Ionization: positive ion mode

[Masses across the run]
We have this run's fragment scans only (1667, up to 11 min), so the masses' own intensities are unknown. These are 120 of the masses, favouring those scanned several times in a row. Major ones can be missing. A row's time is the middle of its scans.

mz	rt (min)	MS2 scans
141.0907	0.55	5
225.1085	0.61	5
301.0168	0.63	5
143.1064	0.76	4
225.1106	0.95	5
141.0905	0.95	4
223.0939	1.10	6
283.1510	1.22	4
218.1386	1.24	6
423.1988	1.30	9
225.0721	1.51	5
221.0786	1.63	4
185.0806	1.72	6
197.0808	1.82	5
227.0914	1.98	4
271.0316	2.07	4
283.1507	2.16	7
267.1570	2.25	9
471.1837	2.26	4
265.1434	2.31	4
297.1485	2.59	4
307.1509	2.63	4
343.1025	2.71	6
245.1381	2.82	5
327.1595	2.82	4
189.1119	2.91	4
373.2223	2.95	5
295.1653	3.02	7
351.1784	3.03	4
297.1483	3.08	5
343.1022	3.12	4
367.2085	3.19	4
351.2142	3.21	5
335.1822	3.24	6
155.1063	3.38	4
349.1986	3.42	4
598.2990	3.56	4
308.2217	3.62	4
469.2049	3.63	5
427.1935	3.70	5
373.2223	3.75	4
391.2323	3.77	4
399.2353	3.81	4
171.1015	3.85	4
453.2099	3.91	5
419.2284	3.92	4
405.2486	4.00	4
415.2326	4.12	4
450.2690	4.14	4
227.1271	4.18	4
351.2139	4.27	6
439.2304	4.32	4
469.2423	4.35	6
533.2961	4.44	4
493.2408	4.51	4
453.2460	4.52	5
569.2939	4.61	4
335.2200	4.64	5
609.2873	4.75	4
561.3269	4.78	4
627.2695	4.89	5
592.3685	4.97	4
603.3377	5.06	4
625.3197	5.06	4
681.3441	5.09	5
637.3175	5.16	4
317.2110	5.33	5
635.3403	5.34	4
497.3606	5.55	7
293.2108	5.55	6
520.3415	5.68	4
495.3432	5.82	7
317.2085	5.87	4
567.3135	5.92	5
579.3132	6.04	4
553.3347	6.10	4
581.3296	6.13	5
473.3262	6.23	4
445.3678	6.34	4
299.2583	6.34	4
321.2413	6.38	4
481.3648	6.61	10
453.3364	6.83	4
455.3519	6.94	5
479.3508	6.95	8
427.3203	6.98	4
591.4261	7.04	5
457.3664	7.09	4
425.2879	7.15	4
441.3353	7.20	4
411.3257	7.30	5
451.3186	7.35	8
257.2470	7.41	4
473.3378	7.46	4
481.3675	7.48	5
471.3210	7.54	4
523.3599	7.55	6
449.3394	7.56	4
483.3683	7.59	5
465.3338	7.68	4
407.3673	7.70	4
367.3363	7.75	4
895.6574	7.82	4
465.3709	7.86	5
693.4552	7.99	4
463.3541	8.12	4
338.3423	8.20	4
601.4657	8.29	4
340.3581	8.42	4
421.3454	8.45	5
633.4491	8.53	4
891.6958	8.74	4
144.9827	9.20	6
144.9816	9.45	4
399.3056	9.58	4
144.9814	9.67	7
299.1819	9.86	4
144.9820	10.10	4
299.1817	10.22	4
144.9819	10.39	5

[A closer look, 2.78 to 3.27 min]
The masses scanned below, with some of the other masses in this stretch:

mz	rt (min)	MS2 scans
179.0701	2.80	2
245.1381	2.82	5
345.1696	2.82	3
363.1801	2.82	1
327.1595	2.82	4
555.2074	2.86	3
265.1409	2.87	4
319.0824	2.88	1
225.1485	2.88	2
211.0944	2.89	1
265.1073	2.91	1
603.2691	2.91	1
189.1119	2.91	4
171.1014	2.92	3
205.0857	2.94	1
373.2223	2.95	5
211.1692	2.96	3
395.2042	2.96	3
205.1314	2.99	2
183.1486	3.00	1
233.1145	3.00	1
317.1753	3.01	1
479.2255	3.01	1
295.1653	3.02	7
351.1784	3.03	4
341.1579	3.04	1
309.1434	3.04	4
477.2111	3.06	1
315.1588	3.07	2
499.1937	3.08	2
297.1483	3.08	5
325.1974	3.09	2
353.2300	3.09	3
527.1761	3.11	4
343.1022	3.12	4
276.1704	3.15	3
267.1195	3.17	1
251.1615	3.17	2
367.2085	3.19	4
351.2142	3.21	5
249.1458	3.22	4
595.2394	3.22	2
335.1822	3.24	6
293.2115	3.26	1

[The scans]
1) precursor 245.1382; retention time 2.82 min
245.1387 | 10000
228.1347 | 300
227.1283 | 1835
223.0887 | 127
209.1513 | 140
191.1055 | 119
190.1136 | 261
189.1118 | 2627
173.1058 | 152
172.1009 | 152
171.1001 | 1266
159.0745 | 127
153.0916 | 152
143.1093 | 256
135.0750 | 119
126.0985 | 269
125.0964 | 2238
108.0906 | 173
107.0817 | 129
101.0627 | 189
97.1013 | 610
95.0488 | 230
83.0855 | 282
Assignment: The ion is C12H21O5+.
Fragment ions: m/z 245.1387 precursor | m/z 227.1283 C12H19O4+ | m/z 191.1055 C12H15O2+ | m/z 189.1118 C9H17O4+ | m/z 153.0916 C9H13O2+ | m/z 125.0964 C8H13O+ | m/z 97.1013 C7H13+ | m/z 95.0488 C6H7O+ | m/z 83.0855 C6H11+

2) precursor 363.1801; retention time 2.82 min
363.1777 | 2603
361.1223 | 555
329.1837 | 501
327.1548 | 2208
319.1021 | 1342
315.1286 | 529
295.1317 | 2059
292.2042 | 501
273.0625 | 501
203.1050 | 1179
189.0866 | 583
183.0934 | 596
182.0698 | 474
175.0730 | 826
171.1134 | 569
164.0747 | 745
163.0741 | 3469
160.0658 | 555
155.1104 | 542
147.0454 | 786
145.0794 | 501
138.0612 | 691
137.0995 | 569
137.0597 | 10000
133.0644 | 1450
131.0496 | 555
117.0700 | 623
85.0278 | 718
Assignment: Tentatively Secoisolariciresinol, COc1cc(CC(CO)C(CO)Cc2ccc(O)c(OC)c2)ccc1O or a related isomer (C20H26O6, [M+H]+). This scan alone may not settle the call.
Possible structures for C20H26O6 [M+H]+ (probability): Secoisolariciresinol, COc1cc(CC(CO)C(CO)Cc2ccc(O)c(OC)c2)ccc1O 0.32 | Tetrahydrodehydrodiconiferyl alcohol, COc1cc(CC(CO)c2cc(CCCO)cc(OC)c2O)ccc1O 0.11 | COc1cc(CC(CO)C(CO)Cc2ccc(O)c(CO)c2)ccc1O 0.06 | other 0.51
Fragment ions: m/z 363.1777 precursor | m/z 295.1317 C19H19O3+ | m/z 163.0741 C10H11O2+ | m/z 137.0597 C8H9O2+ | m/z 133.0644 C9H9O+ | m/z 131.0496 C9H7O+ | m/z 117.0700 C9H9+ | m/z 85.0278 C4H5O2+

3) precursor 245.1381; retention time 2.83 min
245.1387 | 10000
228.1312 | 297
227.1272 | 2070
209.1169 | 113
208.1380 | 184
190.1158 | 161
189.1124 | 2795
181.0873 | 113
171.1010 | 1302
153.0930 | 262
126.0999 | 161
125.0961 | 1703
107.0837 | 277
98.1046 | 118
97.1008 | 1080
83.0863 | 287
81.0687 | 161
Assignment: The ion is C12H21O5+.
Fragment ions: m/z 245.1387 precursor | m/z 227.1272 C12H19O4+ | m/z 209.1169 C12H17O3+ | m/z 189.1124 C9H17O4+ | m/z 171.1010 C9H15O3+ | m/z 125.0961 C8H13O+ | m/z 97.1008 C7H13+ | m/z 83.0863 C6H11+

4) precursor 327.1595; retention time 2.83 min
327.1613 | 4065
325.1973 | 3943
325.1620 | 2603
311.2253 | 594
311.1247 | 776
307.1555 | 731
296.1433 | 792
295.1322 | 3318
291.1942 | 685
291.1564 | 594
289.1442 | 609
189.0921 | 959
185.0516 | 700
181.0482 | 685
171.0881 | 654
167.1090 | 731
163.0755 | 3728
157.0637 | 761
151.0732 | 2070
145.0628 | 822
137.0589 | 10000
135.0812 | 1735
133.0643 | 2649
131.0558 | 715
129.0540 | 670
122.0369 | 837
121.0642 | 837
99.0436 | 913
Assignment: Comes out with scan 2, and the two masses fit one molecule, C20H26O6, as [M+H]+ there and [M+H-2H2O]+ here. So this ion is probably C20H23O4+.
Possible structures for C20H26O6 [M+H-2H2O]+ (probability): Secoisolariciresinol, COc1cc(CC(CO)C(CO)Cc2ccc(O)c(OC)c2)ccc1O 0.25 | other 0.75
Fragment ions: m/z 327.1613 precursor | m/z 295.1322 C19H19O3+ | m/z 289.1442 C17H21O4+ | m/z 163.0755 C10H11O2+ | m/z 157.0637 C11H9O+ | m/z 137.0589 C8H9O2+ | m/z 135.0812 C9H11O+ | m/z 133.0643 C9H9O+ | m/z 129.0540 C6H9O3+ | m/z 121.0642 C8H9O+ | m/z 99.0436 C5H7O2+

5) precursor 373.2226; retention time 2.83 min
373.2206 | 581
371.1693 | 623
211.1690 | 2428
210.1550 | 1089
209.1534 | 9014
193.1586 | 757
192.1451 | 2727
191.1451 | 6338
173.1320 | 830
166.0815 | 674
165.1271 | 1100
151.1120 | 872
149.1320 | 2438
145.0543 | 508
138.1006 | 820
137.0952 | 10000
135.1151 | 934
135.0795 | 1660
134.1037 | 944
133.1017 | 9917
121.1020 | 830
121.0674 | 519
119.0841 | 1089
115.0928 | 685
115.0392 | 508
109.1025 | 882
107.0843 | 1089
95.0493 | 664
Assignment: Likely formula C19H32O7 ([M+H]+, ion C19H33O7+).
Fragment ions: m/z 373.2206 precursor | m/z 211.1690 C13H23O2+ | m/z 209.1534 C13H21O2+ | m/z 193.1586 C13H21O+ | m/z 173.1320 C13H17+ | m/z 165.1271 C11H17O+ | m/z 151.1120 C10H15O+ | m/z 149.1320 C11H17+ | m/z 137.0952 C9H13O+ | m/z 135.0795 C9H11O+ | m/z 133.1017 C10H13+ | m/z 115.0392 C5H7O3+ | m/z 95.0493 C6H7O+

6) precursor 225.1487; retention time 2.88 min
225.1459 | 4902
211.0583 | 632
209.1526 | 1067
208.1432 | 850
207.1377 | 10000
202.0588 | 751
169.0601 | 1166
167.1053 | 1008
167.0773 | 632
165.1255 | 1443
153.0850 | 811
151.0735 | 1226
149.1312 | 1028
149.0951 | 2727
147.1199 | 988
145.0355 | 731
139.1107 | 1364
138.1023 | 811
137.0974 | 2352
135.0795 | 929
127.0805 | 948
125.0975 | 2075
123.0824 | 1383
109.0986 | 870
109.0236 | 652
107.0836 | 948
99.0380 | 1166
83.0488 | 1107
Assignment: The ion is C13H21O3+.
Possible structures for C13H20O3 [M+H]+ (probability): Annuionone A, CC(=O)CCC1C2(C)COC1(C)CC(=O)C2 0.15 | 2-acetyl-3,3-dimethyl-2-(3-oxobutyl)cyclopentan-1-one, CC(=O)CCC1(C(C)=O)C(=O)CCC1(C)C 0.09 | CC(=O)CC1OC2CCC(=O)C1(C)C2(C)C 0.07 | other 0.69
Fragment ions: m/z 225.1459 precursor | m/z 207.1377 C13H19O2+ | m/z 149.1312 C11H17+ | m/z 149.0951 C10H13O+ | m/z 139.1107 C9H15O+ | m/z 135.0795 C9H11O+ | m/z 83.0488 C5H7O+

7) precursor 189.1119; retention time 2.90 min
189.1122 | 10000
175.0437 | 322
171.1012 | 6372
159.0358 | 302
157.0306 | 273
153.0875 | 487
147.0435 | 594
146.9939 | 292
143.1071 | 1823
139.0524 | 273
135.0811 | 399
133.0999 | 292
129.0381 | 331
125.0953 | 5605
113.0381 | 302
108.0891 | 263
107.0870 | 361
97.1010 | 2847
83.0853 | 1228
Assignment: [M+H]+ of Azelaic acid (C9H16O4); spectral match. O=C(O)CCCCCCCC(=O)O Isomers are not excluded.
Fragment ions: m/z 189.1122 precursor | m/z 171.1012 C9H15O3+ | m/z 143.1071 C8H15O2+ | m/z 135.0811 C9H11O+ | m/z 125.0953 C8H13O+ | m/z 97.1010 C7H13+ | m/z 83.0853 C6H11+

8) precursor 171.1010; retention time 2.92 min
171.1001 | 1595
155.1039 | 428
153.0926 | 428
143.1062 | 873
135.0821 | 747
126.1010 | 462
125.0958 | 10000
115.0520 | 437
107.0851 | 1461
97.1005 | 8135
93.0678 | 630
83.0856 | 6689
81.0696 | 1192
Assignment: Comes out with scan 7, and together they fit one molecule, C9H16O4, as [M+H]+ there and [M+H-H2O]+ here. That would make the ion C9H15O3+.
Fragment ions: m/z 171.1001 precursor | m/z 143.1062 C8H15O2+ | m/z 125.0958 C8H13O+ | m/z 107.0851 C8H11+ | m/z 97.1005 C7H13+ | m/z 83.0856 C6H11+ | m/z 81.0696 C6H9+

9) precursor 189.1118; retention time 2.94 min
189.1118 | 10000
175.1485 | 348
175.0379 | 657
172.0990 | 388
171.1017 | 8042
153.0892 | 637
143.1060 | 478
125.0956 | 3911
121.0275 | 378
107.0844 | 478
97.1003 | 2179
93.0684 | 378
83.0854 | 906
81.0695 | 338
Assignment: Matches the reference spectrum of Azelaic acid. Formula C9H16O4, ion [M+H]+, structure O=C(O)CCCCCCCC(=O)O. In shorthand, FA 9:1;O2.
Fragment ions: m/z 189.1118 precursor | m/z 171.1017 C9H15O3+ | m/z 143.1060 C8H15O2+ | m/z 125.0956 C8H13O+ | m/z 107.0844 C8H11+ | m/z 97.1003 C7H13+ | m/z 83.0854 C6H11+

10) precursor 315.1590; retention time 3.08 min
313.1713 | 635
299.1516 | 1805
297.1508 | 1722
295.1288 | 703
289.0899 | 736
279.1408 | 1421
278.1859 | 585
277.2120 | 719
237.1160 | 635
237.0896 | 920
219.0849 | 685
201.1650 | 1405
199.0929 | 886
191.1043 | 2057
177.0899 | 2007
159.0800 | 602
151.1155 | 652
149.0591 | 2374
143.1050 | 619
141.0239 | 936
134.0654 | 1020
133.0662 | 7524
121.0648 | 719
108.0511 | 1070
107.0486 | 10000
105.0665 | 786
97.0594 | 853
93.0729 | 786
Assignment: Likely formula C19H22O4 ([M+H]+, ion C19H23O4+).

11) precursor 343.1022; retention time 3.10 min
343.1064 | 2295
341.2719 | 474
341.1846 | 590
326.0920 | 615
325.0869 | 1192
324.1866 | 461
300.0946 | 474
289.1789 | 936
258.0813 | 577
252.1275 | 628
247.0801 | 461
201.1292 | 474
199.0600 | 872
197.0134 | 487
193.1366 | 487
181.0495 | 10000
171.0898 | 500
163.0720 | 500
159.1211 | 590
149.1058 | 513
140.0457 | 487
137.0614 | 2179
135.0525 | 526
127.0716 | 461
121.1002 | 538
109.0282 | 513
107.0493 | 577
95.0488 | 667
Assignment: Likely formula C15H18O9 ([M+H]+, ion C15H19O9+).
Fragment ions: m/z 247.0801 C10H15O7+ | m/z 199.0600 C9H11O5+ | m/z 181.0495 C9H9O4+ | m/z 121.1002 C9H13+ | m/z 109.0282 C6H5O2+ | m/z 107.0493 C7H7O+ | m/z 95.0488 C6H7O+

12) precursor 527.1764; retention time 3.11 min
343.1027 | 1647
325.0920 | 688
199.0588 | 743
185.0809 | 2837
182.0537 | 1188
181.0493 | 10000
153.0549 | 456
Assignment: Tentatively COc1cc(C(=O)OCC2OC(Oc3cc(OC)c(OC)c(OC)c3)C(O)C(O)C2O)cc(OC)c1O or a related isomer (C24H30O13, [M+H]+).
Possible structures for C24H30O13 [M+H]+ (probability): COc1cc(C(=O)OCC2OC(Oc3cc(OC)c(OC)c(OC)c3)C(O)C(O)C2O)cc(OC)c1O 0.12 | COc1cc(OC)c(OC2OC(COC(=O)c3cc(OC)c(O)c(OC)c3)C(O)C(O)C2O)c(OC)c1 (in silico) 0.04 | other 0.84
Fragment ions: m/z 343.1027 C15H19O9+ | m/z 325.0920 C15H17O8+ | m/z 199.0588 C9H11O5+ | m/z 185.0809 C9H13O4+ | m/z 181.0493 C9H9O4+ | m/z 153.0549 C8H9O3+

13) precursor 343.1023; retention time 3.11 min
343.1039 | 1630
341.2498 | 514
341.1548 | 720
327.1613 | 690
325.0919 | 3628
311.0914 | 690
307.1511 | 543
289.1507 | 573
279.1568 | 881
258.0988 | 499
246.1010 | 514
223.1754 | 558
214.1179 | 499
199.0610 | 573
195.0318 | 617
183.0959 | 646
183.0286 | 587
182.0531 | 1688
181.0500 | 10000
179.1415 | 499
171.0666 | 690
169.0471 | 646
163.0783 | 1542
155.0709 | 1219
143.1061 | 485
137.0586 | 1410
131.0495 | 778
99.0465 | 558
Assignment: Best ion formula, uncertain: C15H19O9+.
Fragment ions: m/z 343.1039 precursor | m/z 325.0919 C15H17O8+ | m/z 183.0286 C8H7O5+ | m/z 181.0500 C9H9O4+ | m/z 155.0709 C8H11O3+ | m/z 143.1061 C8H15O2+ | m/z 137.0586 C8H9O2+ | m/z 131.0495 C9H7O+

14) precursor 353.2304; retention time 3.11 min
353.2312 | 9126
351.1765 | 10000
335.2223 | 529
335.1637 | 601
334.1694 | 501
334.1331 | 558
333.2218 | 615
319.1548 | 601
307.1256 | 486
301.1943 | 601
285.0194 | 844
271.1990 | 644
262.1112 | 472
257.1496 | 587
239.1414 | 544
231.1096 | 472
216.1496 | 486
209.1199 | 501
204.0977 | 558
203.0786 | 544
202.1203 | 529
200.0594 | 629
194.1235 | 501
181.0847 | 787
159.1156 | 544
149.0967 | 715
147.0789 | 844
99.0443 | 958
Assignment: Best ion formula, uncertain: C20H33O5+. This scan alone may not settle the call.

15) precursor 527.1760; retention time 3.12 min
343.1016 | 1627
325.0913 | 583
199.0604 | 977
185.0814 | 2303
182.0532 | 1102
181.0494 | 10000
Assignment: Tentatively COc1cc(C(=O)OCC2OC(Oc3cc(OC)c(OC)c(OC)c3)C(O)C(O)C2O)cc(OC)c1O or a related isomer (C24H30O13, [M+H]+).
Possible structures for C24H30O13 [M+H]+ (probability): COc1cc(C(=O)OCC2OC(Oc3cc(OC)c(OC)c(OC)c3)C(O)C(O)C2O)cc(OC)c1O 0.12 | COc1cc(OC)c(OC2OC(COC(=O)c3cc(OC)c(O)c(OC)c3)C(O)C(O)C2O)c(OC)c1 (in silico) 0.04 | other 0.84
Fragment ions: m/z 343.1016 C15H19O9+ | m/z 325.0913 C15H17O8+ | m/z 199.0604 C9H11O5+ | m/z 185.0814 C9H13O4+ | m/z 181.0494 C9H9O4+

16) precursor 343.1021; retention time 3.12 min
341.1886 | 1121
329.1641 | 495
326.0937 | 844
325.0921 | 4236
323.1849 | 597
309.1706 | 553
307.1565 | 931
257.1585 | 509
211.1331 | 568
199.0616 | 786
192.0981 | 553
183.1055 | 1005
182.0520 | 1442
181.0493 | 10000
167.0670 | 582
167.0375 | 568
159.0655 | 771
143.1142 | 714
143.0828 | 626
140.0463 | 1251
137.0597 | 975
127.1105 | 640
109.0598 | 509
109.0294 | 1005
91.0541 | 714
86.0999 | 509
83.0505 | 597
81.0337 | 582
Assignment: The ion is C15H19O9+.
Fragment ions: m/z 325.0921 C15H17O8+ | m/z 211.1331 C12H19O3+ | m/z 181.0493 C9H9O4+ | m/z 159.0655 C7H11O4+ | m/z 140.0463 C7H8O3+• | m/z 137.0597 C8H9O2+ | m/z 91.0541 C7H7+ | m/z 81.0337 C5H5O+

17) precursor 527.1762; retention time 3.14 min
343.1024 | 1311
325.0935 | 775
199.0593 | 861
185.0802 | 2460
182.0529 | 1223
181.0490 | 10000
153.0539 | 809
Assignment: Tentatively COc1cc(C(=O)OCC2OC(Oc3cc(OC)c(OC)c(OC)c3)C(O)C(O)C2O)cc(OC)c1O or a related isomer (C24H30O13, [M+H]+).
Possible structures for C24H30O13 [M+H]+ (probability): COc1cc(C(=O)OCC2OC(Oc3cc(OC)c(OC)c(OC)c3)C(O)C(O)C2O)cc(OC)c1O 0.12 | COc1cc(OC)c(OC2OC(COC(=O)c3cc(OC)c(O)c(OC)c3)C(O)C(O)C2O)c(OC)c1 (in silico) 0.04 | other 0.84
Fragment ions: m/z 343.1024 C15H19O9+ | m/z 199.0593 C9H11O5+ | m/z 185.0802 C9H13O4+ | m/z 181.0490 C9H9O4+ | m/z 153.0539 C8H9O3+

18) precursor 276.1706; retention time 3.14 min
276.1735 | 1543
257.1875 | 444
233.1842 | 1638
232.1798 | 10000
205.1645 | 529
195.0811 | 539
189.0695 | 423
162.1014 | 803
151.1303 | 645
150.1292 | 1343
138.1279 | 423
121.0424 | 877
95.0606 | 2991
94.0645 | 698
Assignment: Best ion formula, uncertain: C15H22N3O2+. This scan alone may not settle the call.
Fragment ions: m/z 232.1798 C14H22N3+ | m/z 162.1014 C9H12N3+ | m/z 138.1279 C9H16N+ | m/z 95.0606 C5H7N2+ | m/z 94.0645 C6H8N+

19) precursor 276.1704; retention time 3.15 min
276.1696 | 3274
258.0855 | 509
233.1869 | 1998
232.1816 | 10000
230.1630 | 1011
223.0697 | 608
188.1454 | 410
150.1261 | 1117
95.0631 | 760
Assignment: Best ion formula, uncertain: C15H22N3O2+. This scan alone may not settle the call.

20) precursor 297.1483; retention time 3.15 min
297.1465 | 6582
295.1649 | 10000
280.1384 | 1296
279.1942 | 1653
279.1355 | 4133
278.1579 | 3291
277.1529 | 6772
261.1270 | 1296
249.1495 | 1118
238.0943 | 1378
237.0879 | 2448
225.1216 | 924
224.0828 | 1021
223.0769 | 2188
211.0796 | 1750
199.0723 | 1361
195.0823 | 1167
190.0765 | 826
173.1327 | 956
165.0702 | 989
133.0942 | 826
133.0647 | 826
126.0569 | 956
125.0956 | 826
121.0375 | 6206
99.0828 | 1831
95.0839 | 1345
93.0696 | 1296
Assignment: Elutes with scan 10, and the two masses fit one molecule, C19H22O4, as [M+H]+ there and [M+H-H2O]+ here. So this ion is probably C19H21O3+.

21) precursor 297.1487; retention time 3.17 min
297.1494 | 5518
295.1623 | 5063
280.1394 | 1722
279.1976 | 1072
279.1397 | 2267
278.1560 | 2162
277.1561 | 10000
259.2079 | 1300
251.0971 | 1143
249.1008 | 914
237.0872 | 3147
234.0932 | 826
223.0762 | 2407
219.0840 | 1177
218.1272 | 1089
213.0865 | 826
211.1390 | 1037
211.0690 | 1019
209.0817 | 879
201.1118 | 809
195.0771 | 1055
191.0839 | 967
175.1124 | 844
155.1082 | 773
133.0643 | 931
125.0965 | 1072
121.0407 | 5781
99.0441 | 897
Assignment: Appears at about the same time as scan 10, and together they fit one molecule, C19H22O4, as [M+H]+ there and [M+H-H2O]+ here. The ion is then C19H21O3+.

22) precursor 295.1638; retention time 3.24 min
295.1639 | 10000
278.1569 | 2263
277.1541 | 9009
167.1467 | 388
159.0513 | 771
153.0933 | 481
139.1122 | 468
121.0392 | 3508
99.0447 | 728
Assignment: Likely formula C15H22N2O4 ([M+H]+, ion C15H23N2O4+). This scan alone may not settle the call.
Fragment ions: m/z 295.1639 precursor | m/z 277.1541 C15H21N2O3+ | m/z 139.1122 C9H15O+ | m/z 121.0392 C6H5N2O+ | m/z 99.0447 C5H7O2+

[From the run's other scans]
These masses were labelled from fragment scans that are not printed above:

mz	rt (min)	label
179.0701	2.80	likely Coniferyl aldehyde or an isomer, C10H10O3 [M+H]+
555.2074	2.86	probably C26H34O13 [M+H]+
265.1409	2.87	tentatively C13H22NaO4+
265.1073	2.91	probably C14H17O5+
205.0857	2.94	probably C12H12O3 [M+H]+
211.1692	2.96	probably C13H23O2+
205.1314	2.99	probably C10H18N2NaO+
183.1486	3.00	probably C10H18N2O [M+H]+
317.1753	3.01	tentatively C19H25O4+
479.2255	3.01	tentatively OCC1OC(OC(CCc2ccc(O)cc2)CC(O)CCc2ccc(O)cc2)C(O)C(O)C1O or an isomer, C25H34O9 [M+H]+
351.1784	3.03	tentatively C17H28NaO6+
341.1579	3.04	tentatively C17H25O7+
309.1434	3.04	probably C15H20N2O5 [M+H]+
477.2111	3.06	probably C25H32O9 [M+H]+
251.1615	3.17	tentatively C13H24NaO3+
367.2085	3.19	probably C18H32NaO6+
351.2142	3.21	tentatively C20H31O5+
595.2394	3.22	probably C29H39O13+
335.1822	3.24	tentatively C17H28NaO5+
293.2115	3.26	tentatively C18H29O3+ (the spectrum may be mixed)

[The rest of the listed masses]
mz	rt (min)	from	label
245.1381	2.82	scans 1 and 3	C12H21O5+
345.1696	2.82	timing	probably [M+H-H2O]+ of the molecule that gives 363.1801 (tentatively Secoisolariciresinol or an isomer)
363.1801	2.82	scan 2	tentatively Secoisolariciresinol or an isomer, C20H26O6 [M+H]+
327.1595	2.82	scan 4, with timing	probably [M+H-2H2O]+ of the molecule that gives 363.1801 (tentatively Secoisolariciresinol or an isomer)
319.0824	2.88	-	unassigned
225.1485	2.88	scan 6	C13H21O3+
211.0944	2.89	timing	probably [M+Na]+ of the molecule that gives 189.1119 (putatively Azelaic acid)
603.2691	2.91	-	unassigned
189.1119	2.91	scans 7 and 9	putatively Azelaic acid, C9H16O4 [M+H]+
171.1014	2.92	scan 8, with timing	probably [M+H-H2O]+ of the molecule that gives 189.1119 (putatively Azelaic acid)
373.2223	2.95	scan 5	probably C19H32O7 [M+H]+
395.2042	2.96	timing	probably [M+Na]+ of the molecule that gives 373.2223 (C19H32O7)
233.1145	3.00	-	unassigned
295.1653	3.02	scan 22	probably C15H22N2O4 [M+H]+
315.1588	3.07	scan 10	probably C19H22O4 [M+H]+
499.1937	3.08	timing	probably [M+Na]+ of the molecule that gives 477.2111 (C25H32O9)
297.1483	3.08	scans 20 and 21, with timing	probably [M+H-H2O]+ of the molecule that gives 315.1588 (C19H22O4)
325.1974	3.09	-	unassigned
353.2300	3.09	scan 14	tentatively C20H33O5+
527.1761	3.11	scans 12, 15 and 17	tentatively COc1cc(C(=O)OCC2OC(Oc3cc(OC)c(OC)c(OC)c3)C(O)C(O)C2O)cc(OC)c1O or an isomer, C24H30O13 [M+H]+
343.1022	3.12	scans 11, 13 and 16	probably C15H18O9 [M+H]+
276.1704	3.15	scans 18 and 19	tentatively C15H22N3O2+
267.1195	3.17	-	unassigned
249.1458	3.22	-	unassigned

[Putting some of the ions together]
- At 2.82 min, 3 masses probably come from one molecule, tentatively Secoisolariciresinol or an isomer (C20H26O6): 363.1801 [M+H]+, 345.1696 [M+H-H2O]+ and 327.1595 [M+H-2H2O]+.
- At 2.91 min, 3 masses probably come from one molecule, putatively Azelaic acid (C9H16O4): 189.1119 [M+H]+, 211.0944 [M+Na]+ and 171.1014 [M+H-H2O]+.
- At 2.95 min, 2 masses probably come from one molecule, C19H32O7: 373.2223 [M+H]+ and 395.2042 [M+Na]+.
- At 3.06 min, 2 masses probably come from one molecule, C25H32O9: 477.2111 [M+H]+ and 499.1937 [M+Na]+.
- At 3.07 min, 2 masses probably come from one molecule, C19H22O4: 315.1588 [M+H]+ and 297.1483 [M+H-H2O]+.